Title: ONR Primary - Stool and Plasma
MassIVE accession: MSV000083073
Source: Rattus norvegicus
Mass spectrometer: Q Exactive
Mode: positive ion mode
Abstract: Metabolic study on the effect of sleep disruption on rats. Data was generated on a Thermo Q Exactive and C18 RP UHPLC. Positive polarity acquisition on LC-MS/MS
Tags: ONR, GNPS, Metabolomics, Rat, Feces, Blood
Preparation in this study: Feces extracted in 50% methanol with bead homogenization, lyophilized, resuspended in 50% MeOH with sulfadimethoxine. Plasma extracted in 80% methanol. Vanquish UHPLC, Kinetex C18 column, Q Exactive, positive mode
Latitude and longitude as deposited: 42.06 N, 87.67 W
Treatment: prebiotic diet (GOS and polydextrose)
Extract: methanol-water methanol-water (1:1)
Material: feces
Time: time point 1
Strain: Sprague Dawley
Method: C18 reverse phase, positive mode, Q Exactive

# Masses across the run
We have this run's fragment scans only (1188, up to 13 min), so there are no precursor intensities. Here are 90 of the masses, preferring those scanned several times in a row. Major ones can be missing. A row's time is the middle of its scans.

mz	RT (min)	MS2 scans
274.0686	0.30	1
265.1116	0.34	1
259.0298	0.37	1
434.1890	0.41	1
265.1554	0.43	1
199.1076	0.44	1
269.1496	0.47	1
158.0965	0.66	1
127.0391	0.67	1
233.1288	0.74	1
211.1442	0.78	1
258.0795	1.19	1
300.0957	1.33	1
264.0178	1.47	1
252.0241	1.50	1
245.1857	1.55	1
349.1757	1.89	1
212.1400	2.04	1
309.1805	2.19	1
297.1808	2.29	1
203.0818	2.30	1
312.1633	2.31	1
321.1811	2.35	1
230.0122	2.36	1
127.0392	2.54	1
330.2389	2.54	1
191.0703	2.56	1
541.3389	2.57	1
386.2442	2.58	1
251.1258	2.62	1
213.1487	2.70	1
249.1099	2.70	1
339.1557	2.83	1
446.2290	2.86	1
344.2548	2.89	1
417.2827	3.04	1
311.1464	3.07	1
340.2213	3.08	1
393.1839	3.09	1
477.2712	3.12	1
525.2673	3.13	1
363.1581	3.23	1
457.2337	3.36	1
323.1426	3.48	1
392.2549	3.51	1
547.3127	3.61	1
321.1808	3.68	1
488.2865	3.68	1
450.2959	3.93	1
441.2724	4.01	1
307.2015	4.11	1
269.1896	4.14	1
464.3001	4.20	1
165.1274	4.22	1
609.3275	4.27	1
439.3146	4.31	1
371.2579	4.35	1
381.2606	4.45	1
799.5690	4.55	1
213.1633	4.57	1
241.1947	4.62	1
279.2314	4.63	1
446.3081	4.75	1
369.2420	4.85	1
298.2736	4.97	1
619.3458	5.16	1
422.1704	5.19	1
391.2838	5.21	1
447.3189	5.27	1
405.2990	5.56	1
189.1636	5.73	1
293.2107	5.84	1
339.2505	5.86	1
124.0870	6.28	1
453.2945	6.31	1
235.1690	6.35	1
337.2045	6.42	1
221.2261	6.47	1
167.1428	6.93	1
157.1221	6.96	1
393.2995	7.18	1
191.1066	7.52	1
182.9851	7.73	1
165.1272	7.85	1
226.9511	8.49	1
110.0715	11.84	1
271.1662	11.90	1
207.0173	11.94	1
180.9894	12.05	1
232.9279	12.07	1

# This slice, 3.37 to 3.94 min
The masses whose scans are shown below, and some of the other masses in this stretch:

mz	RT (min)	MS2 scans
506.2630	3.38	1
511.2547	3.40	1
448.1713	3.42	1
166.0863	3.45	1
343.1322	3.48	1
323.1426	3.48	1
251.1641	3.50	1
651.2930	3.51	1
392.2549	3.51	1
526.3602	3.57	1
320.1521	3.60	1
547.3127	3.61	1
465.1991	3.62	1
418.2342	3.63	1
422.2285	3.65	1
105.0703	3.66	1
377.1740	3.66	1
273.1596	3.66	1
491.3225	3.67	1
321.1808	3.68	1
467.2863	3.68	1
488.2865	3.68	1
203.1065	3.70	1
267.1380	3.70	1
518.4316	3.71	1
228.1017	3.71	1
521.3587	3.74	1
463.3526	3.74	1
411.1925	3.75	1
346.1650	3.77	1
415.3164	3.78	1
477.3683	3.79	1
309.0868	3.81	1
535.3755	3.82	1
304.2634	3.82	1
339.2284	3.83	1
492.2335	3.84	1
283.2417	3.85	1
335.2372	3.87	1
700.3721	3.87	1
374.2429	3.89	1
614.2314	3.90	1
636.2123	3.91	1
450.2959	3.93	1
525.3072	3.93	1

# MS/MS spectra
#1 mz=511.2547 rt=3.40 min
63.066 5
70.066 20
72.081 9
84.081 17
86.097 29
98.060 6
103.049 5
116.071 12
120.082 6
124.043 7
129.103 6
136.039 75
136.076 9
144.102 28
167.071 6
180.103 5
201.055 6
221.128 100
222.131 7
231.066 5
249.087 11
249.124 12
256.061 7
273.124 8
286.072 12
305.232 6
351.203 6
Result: By mass alone: 144.102 C7H14NO2+, 136.076 C8H10NO+, 129.103 C6H13N2O+, 120.082 C8H10N+, 116.071 C5H10NO2+, 98.060 C5H8NO+, 86.097 C5H12N+, 84.081 C5H10N+, 72.081 C4H10N+, 70.066 C4H8N+. Tentative formulas, best first: C27H35N4O6+ 0.13. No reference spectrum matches.

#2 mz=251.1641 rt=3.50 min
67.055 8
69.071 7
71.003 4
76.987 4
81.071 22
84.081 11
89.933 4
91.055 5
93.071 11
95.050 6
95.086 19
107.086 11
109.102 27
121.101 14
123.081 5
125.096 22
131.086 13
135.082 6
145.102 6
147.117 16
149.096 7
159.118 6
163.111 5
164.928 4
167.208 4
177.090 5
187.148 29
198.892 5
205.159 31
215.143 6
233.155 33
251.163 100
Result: Losses from the precursor: H2O to 233.155, 2 H2O to 215.143, CH2O2 to 205.159, CH2O2 + H2O to 187.148. By mass alone: 159.118 C12H15+, 147.117 C11H15+, 145.102 C11H13+, 131.086 C10H11+, 123.081 C8H11O+, 121.101 C9H13+, 109.102 C8H13+, 107.086 C8H11+, 95.086 C7H11+, 95.050 C6H7O+, 93.071 C7H9+, 91.055 C7H7+, 84.081 C5H10N+, 81.071 C6H9+, 69.071 C5H9+, 67.055 C5H7+. No formula scored well. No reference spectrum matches.

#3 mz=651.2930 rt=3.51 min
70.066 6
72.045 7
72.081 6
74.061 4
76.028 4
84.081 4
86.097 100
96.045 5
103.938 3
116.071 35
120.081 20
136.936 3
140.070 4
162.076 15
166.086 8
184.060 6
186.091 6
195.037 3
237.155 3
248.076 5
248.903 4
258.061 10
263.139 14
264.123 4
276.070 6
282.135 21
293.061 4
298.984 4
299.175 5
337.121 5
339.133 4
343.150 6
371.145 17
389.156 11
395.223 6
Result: By mass alone: 120.081 C8H10N+, 116.071 C5H10NO2+, 86.097 C5H12N+, 72.081 C4H10N+, 72.045 C3H6NO+, 70.066 C4H8N+. No formula scored well. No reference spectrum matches.

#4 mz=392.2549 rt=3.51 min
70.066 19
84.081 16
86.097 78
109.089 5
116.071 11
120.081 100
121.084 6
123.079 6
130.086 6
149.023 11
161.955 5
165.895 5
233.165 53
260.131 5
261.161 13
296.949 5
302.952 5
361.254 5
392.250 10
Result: Likely formula C21H33N3O4 ([M+H]+, ion C21H34N3O4+).
Structure candidates for C21H33N3O4 [M+H]+, most likely first:
- 0.09 Ile-Phe-Ile, CCC(C)C(N)C(=O)NC(Cc1ccccc1)C(=O)NC(C(=O)O)C(C)CC
- 0.07 Leu-Phe-Ile, CCC(C)C(NC(=O)C(Cc1ccccc1)NC(=O)C(N)CC(C)C)C(=O)O
- 0.05 Leu-Phe-Leu, CC(C)CC(N)C(=O)NC(Cc1ccccc1)C(=O)NC(CC(C)C)C(=O)O
- 0.03 Ile-Phe-Leu, CCC(C)C(N)C(=O)NC(Cc1ccccc1)C(=O)NC(CC(C)C)C(=O)O
- 0.76 none of these
Peak assignments:
- 70.066 C4H8N+
- 84.081 C5H10N+
- 86.097 C5H12N+
- 116.071 C5H10NO2+
- 120.081 C8H10N+
- 130.086 C6H12NO2+
- 149.023 C8H5O3+
- 233.165 C14H21N2O+ (loss of C7H13NO3)
- 261.161 C15H21N2O2+ (loss of C6H13NO2)

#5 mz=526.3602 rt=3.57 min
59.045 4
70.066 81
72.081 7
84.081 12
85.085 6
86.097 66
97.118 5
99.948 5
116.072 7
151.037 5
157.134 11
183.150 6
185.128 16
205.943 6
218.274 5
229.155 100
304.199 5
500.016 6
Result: Likely formula C26H47N5O6 ([M+H]+, ion C26H48N5O6+). Likely class: Polypeptides.
Peak assignments:
- 70.066 C4H8N+
- 72.081 C4H10N+
- 84.081 C5H10N+
- 86.097 C5H12N+
- 116.072 C5H10NO2+
- 157.134 C8H17N2O+
- 183.150 C10H19N2O+
- 185.128 C9H17N2O2+
- 229.155 C11H21N2O3+
- 304.199 C12H26N5O4+

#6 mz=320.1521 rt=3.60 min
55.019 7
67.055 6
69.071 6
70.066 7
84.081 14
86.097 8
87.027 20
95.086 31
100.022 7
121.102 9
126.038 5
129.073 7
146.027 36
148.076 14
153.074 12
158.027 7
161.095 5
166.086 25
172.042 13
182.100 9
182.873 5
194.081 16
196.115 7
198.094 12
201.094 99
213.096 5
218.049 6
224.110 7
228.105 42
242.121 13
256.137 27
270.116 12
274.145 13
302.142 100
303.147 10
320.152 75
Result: Likely formula C14H25NO5S ([M+H]+, ion C14H26NO5S+). Likely class: Carboxylic acids and derivatives.
Peak assignments:
- 55.019 C3H3O+
- 67.055 C5H7+
- 69.071 C5H9+
- 70.066 C4H8N+
- 84.081 C5H10N+
- 86.097 C5H12N+
- 87.027 C4H7S+
- 95.086 C7H11+
- 100.022 C4H6NS+
- 121.102 C9H13+ (loss of C5H13NO5S)
- 126.038 C6H8NS+ (loss of C8H18O5)
- 129.073 C7H13S+ (loss of C7H13NO5)
- 146.027 C5H8NO2S+ (loss of C9H18O3)
- 148.076 C9H10NO+
- 153.074 C9H13S+ (loss of C5H13NO5)
- 158.027 C6H8NO2S+ (loss of C8H18O3)
- 166.086 C9H12NO2+
- 172.042 C7H10NO2S+ (loss of C7H16O3)
- 182.100 C10H16NS+ (loss of C4H10O5)
- 196.115 C11H18NS+ (loss of C3H8O5)
- 198.094 C10H16NOS+ (loss of C4H10O4)
- 201.094 C10H17O2S+ (loss of C4H9NO3)
- 213.096 C11H17O2S+ (loss of C3H9NO3)
- 218.049 C8H12NO4S+ (loss of C6H14O)
- 224.110 C12H18NOS+
- 228.105 C11H18NO2S+ (loss of C3H8O3)
- 242.121 C12H20NO2S+ (loss of C2H6O3)
- 256.137 C13H22NO2S+ (loss of CH2O2 + H2O)
- 270.116 C13H20NO3S+
- 302.142 C14H24NO4S+ (loss of H2O)
- 320.152 C14H26NO5S+ precursor

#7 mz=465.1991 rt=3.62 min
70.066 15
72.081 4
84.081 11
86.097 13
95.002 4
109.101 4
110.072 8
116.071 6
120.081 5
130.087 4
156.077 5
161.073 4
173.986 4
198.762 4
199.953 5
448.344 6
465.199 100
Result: Likely formula C24H30N2O6 ([M+Na]+, ion C24H30N2NaO6+). Likely class: Cinnamic acids and derivatives. Another ion of the same compound would help confirm this.
Peak assignments:
- 70.066 C4H8N+
- 72.081 C4H10N+
- 84.081 C5H10N+
- 86.097 C5H12N+
- 109.101 C8H13+
- 116.071 C5H10NO2+
- 120.081 C8H10N+
- 130.087 C6H12NO2+
- 465.199 C24H30N2NaO6+ precursor

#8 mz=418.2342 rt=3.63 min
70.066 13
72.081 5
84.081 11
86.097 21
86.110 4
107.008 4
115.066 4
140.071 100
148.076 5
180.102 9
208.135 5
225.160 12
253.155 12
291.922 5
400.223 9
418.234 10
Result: Likely formula C22H31N3O5 ([M+H]+, ion C22H32N3O5+).
Structure candidates for C22H31N3O5 [M+H]+, most likely first:
- 0.10 CCC(C)C(NC(=O)C1CCCN1C(C)=O)C(=O)NC(Cc1ccccc1)C(=O)O (in silico)
- 0.04 CC(=O)N1CCCC1C(=O)NC(CC(C)C)C(=O)NC(Cc1ccccc1)C(=O)O (in silico)
- 0.03 CC(=O)N1CCCC1C(=O)NC(Cc1ccccc1)C(=O)NC(CC(C)C)C(=O)O
- 0.83 none of these
Peak assignments:
- 70.066 C4H8N+
- 72.081 C4H10N+
- 84.081 C5H10N+
- 86.097 C5H12N+
- 140.071 C7H10NO2+
- 148.076 C9H10NO+
- 180.102 C10H14NO2+
- 225.160 C12H21N2O2+ (loss of C10H11NO3)
- 253.155 C13H21N2O3+ (loss of C9H11NO2)
- 400.223 C22H30N3O4+ (loss of H2O)
- 418.234 C22H32N3O5+ precursor

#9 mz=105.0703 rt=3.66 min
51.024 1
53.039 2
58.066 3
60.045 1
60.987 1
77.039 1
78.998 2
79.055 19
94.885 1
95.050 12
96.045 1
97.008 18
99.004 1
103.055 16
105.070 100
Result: The ion is C8H9+.

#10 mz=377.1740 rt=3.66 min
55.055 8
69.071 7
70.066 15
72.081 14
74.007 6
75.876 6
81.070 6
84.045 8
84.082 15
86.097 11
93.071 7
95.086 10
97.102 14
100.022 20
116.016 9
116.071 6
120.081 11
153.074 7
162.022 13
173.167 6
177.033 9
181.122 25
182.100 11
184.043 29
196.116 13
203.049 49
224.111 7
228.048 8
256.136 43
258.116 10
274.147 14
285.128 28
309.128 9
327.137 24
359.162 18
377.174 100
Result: Tentative formulas, best first: C16H29N2O6S+ 0.80. If right, neutral C16H28N2O6S, [M+H]+. If C16H29N2O6S+: fragments: 327.137 C15H23N2O4S+, 309.128 C15H21N2O3S+, 285.128 C13H21N2O3S+, 274.147 C13H24NO3S+, 258.116 C12H20NO3S+, 256.136 C13H22NO2S+, 224.111 C12H18NOS+, 196.116 C11H18NS+, 184.043 C8H10NO2S+, 182.100 C10H16NS+, 181.122 C11H17O2+, 162.022 C5H8NO3S+, 153.074 C9H13S+, 120.081 C8H10N+, 116.071 C5H10NO2+, 116.016 C4H6NOS+, 100.022 C4H6NS+, 97.102 C7H13+, 95.086 C7H11+, 93.071 C7H9+, 86.097 C5H12N+, 84.082 C5H10N+, 84.045 C4H6NO+, 81.070 C6H9+, 74.007 C2H4NS+, 72.081 C4H10N+, 70.066 C4H8N+, 69.071 C5H9+, 55.055 C4H7+. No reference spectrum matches.

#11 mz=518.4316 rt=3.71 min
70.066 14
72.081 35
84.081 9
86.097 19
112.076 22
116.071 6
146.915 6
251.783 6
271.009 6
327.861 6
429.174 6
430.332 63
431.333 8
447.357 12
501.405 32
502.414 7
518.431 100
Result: Likely formula C31H55N3O3 ([M+H]+, ion C31H56N3O3+). Likely class: Steroids and steroid derivatives.
Peak assignments:
- 70.066 C4H8N+
- 72.081 C4H10N+
- 84.081 C5H10N+
- 86.097 C5H12N+
- 112.076 C6H10NO+
- 116.071 C5H10NO2+
- 430.332 C27H44NO3+ (loss of C4H12N2)
- 501.405 C31H53N2O3+ (loss of NH3)
- 502.414 C31H54N2O3+•
- 518.431 C31H56N3O3+ precursor

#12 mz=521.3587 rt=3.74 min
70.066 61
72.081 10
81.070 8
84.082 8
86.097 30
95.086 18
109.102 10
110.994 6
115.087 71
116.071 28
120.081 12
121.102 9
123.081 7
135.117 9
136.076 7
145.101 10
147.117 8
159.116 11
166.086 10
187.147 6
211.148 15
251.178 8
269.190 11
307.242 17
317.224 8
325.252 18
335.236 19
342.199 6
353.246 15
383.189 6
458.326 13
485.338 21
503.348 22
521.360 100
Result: The ion is C29H49N2O6+. Likely class: Steroids and steroid derivatives.
Peak assignments:
- 70.066 C4H8N+
- 72.081 C4H10N+
- 81.070 C6H9+
- 84.082 C5H10N+
- 86.097 C5H12N+
- 95.086 C7H11+
- 109.102 C8H13+
- 115.087 C5H11N2O+
- 116.071 C5H10NO2+
- 120.081 C8H10N+
- 121.102 C9H13+
- 123.081 C8H11O+
- 135.117 C10H15+
- 136.076 C8H10NO+
- 145.101 C11H13+
- 147.117 C11H15+
- 166.086 C9H12NO2+
- 211.148 C16H19+
- 269.190 C19H25O+
- 317.224 C19H29N2O2+
- 325.252 C23H33O+ (loss of C6H16N2O5)
- 458.326 C28H44NO4+ (loss of CH5NO2)
- 485.338 C29H45N2O4+ (loss of 2 H2O)
- 503.348 C29H47N2O5+ (loss of H2O)
- 521.360 C29H49N2O6+ precursor

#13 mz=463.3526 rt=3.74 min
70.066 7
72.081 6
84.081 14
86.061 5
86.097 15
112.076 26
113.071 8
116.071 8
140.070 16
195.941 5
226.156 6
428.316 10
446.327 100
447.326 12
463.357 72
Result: Tentative composition C27H47N2O4+.
Peak assignments:
- 70.066 C4H8N+
- 72.081 C4H10N+
- 84.081 C5H10N+
- 86.061 C4H8NO+
- 86.097 C5H12N+
- 112.076 C6H10NO+
- 113.071 C5H9N2O+
- 116.071 C5H10NO2+
- 140.070 C7H10NO2+
- 428.316 C27H42NO3+ (loss of H2O + NH3)
- 446.327 C27H44NO4+ (loss of NH3)
- 463.357 C27H47N2O4+ precursor

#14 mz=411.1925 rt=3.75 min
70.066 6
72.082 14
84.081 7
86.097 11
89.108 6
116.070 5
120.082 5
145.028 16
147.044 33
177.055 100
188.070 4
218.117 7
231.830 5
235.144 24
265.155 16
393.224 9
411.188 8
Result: Likely COc1cc(C=CC(=O)NCCCCNC(=O)C=Cc2ccc(O)cc2)ccc1O (C23H26N2O5, [M+H]+). Likely class: Cinnamic acids and derivatives.
Structure candidates for C23H26N2O5 [M+H]+, most likely first:
- 0.70 COc1cc(C=CC(=O)NCCCCNC(=O)C=Cc2ccc(O)cc2)ccc1O
- 0.04 Coumaroyl feruloylputrescine, COc1cc(C=CC(=O)N(CCCCN)C(=O)C=Cc2ccc(O)cc2)ccc1O
- 0.26 none of these
Peak assignments:
- 70.066 C4H8N+
- 72.082 C4H10N+
- 84.081 C5H10N+
- 86.097 C5H12N+
- 89.108 C4H13N2+
- 116.070 C5H10NO2+
- 120.082 C8H10N+
- 145.028 C9H5O2+
- 147.044 C9H7O2+ coumaroyl acylium
- 177.055 C10H9O3+ feruloyl acylium
- 218.117 C13H16NO2+ (*CCCCNC(=O)C=Cc1ccc(O)cc1)
- 235.144 C13H19N2O2+ (*NCCCCNC(=O)C=Cc1ccc(O)cc1)
- 265.155 C14H21N2O3+ (loss of C9H6O2)
- 411.188 C23H27N2O5+ precursor

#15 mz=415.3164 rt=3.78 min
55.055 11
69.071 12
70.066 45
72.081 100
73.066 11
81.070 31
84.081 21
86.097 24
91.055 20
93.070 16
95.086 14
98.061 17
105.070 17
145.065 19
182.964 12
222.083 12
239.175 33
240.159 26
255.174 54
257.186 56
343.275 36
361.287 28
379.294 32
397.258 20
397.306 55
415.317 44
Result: Likely formula C22H42N2O5 ([M+H]+, ion C22H43N2O5+).
Peak assignments:
- 55.055 C4H7+
- 69.071 C5H9+
- 70.066 C4H8N+
- 72.081 C4H10N+
- 73.066 C4H9O+
- 81.070 C6H9+
- 84.081 C5H10N+
- 86.097 C5H12N+
- 91.055 C7H7+
- 93.070 C7H9+
- 95.086 C7H11+
- 98.061 C5H8NO+
- 105.070 C8H9+
- 145.065 C10H9O+
- 239.175 C13H23N2O2+ (loss of C9H20O3)
- 240.159 C13H22NO3+ (loss of C9H21NO2)
- 257.186 C13H25N2O3+ (loss of C9H18O2)
- 343.275 C22H35N2O+
- 361.287 C22H37N2O2+ (loss of 3 H2O)
- 397.306 C22H41N2O4+ (loss of H2O)
- 415.317 C22H43N2O5+ precursor

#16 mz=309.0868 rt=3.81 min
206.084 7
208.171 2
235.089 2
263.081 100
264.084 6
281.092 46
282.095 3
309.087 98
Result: The ion is C17H13N2O4+.
Peak assignments:
- 263.081 C16H11N2O2+ (loss of CH2O2)
- 281.092 C16H13N2O3+ (loss of CO)
- 309.087 C17H13N2O4+ precursor

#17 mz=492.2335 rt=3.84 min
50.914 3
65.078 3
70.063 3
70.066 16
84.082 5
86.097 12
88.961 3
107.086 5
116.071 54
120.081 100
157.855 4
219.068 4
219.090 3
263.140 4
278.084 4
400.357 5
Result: Likely formula C24H33N3O8 ([M+H]+, ion C24H34N3O8+). Likely class: Carboxylic acids and derivatives.
Peak assignments:
- 70.066 C4H8N+
- 84.082 C5H10N+
- 86.097 C5H12N+
- 107.086 C8H11+
- 116.071 C5H10NO2+
- 120.081 C8H10N+

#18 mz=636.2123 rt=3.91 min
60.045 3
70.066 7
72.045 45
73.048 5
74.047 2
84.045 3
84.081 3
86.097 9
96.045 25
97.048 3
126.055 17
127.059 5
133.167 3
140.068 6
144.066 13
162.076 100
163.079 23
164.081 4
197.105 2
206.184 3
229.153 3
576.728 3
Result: By mass alone: 144.066 C6H10NO3+, 126.055 C6H8NO2+, 96.045 C5H6NO+, 86.097 C5H12N+, 72.045 C3H6NO+, 70.066 C4H8N+. No formula scored well. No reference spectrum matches.

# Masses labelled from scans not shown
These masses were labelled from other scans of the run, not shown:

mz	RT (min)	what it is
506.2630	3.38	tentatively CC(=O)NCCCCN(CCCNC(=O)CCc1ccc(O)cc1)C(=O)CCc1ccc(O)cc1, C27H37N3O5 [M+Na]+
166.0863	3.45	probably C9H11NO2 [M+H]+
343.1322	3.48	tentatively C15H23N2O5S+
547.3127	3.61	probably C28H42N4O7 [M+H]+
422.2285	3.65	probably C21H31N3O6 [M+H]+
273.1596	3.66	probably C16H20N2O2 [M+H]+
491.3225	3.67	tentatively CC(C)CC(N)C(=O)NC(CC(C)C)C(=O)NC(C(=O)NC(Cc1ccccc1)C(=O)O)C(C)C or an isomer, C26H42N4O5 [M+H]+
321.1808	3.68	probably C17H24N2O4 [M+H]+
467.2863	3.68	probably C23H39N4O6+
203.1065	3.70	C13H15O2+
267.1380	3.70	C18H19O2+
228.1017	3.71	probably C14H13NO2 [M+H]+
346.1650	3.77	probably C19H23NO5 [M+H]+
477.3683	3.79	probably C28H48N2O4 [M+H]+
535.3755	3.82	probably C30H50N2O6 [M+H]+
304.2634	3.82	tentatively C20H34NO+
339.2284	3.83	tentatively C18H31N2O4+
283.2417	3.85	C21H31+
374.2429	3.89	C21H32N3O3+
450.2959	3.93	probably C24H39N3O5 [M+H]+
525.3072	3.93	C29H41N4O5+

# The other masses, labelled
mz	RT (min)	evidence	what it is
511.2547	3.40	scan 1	not assigned
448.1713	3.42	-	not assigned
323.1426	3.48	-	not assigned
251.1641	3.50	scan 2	not assigned
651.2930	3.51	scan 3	not assigned
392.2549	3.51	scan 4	probably C21H33N3O4 [M+H]+
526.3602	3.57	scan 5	probably C26H47N5O6 [M+H]+
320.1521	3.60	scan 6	probably C14H25NO5S [M+H]+
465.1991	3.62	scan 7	probably C24H30N2O6 [M+Na]+
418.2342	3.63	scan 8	probably C22H31N3O5 [M+H]+
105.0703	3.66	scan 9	probably C8H9+
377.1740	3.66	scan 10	not assigned
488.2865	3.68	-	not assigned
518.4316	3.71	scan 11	probably C31H55N3O3 [M+H]+
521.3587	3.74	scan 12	C29H49N2O6+
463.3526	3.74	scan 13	tentatively C27H47N2O4+
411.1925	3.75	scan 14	likely COc1cc(C=CC(=O)NCCCCNC(=O)C=Cc2ccc(O)cc2)ccc1O, C23H26N2O5 [M+H]+
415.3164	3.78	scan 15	probably C22H42N2O5 [M+H]+
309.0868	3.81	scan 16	C17H13N2O4+
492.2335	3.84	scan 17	probably C24H33N3O8 [M+H]+
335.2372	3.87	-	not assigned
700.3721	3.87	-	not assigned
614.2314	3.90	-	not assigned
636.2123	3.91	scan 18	not assigned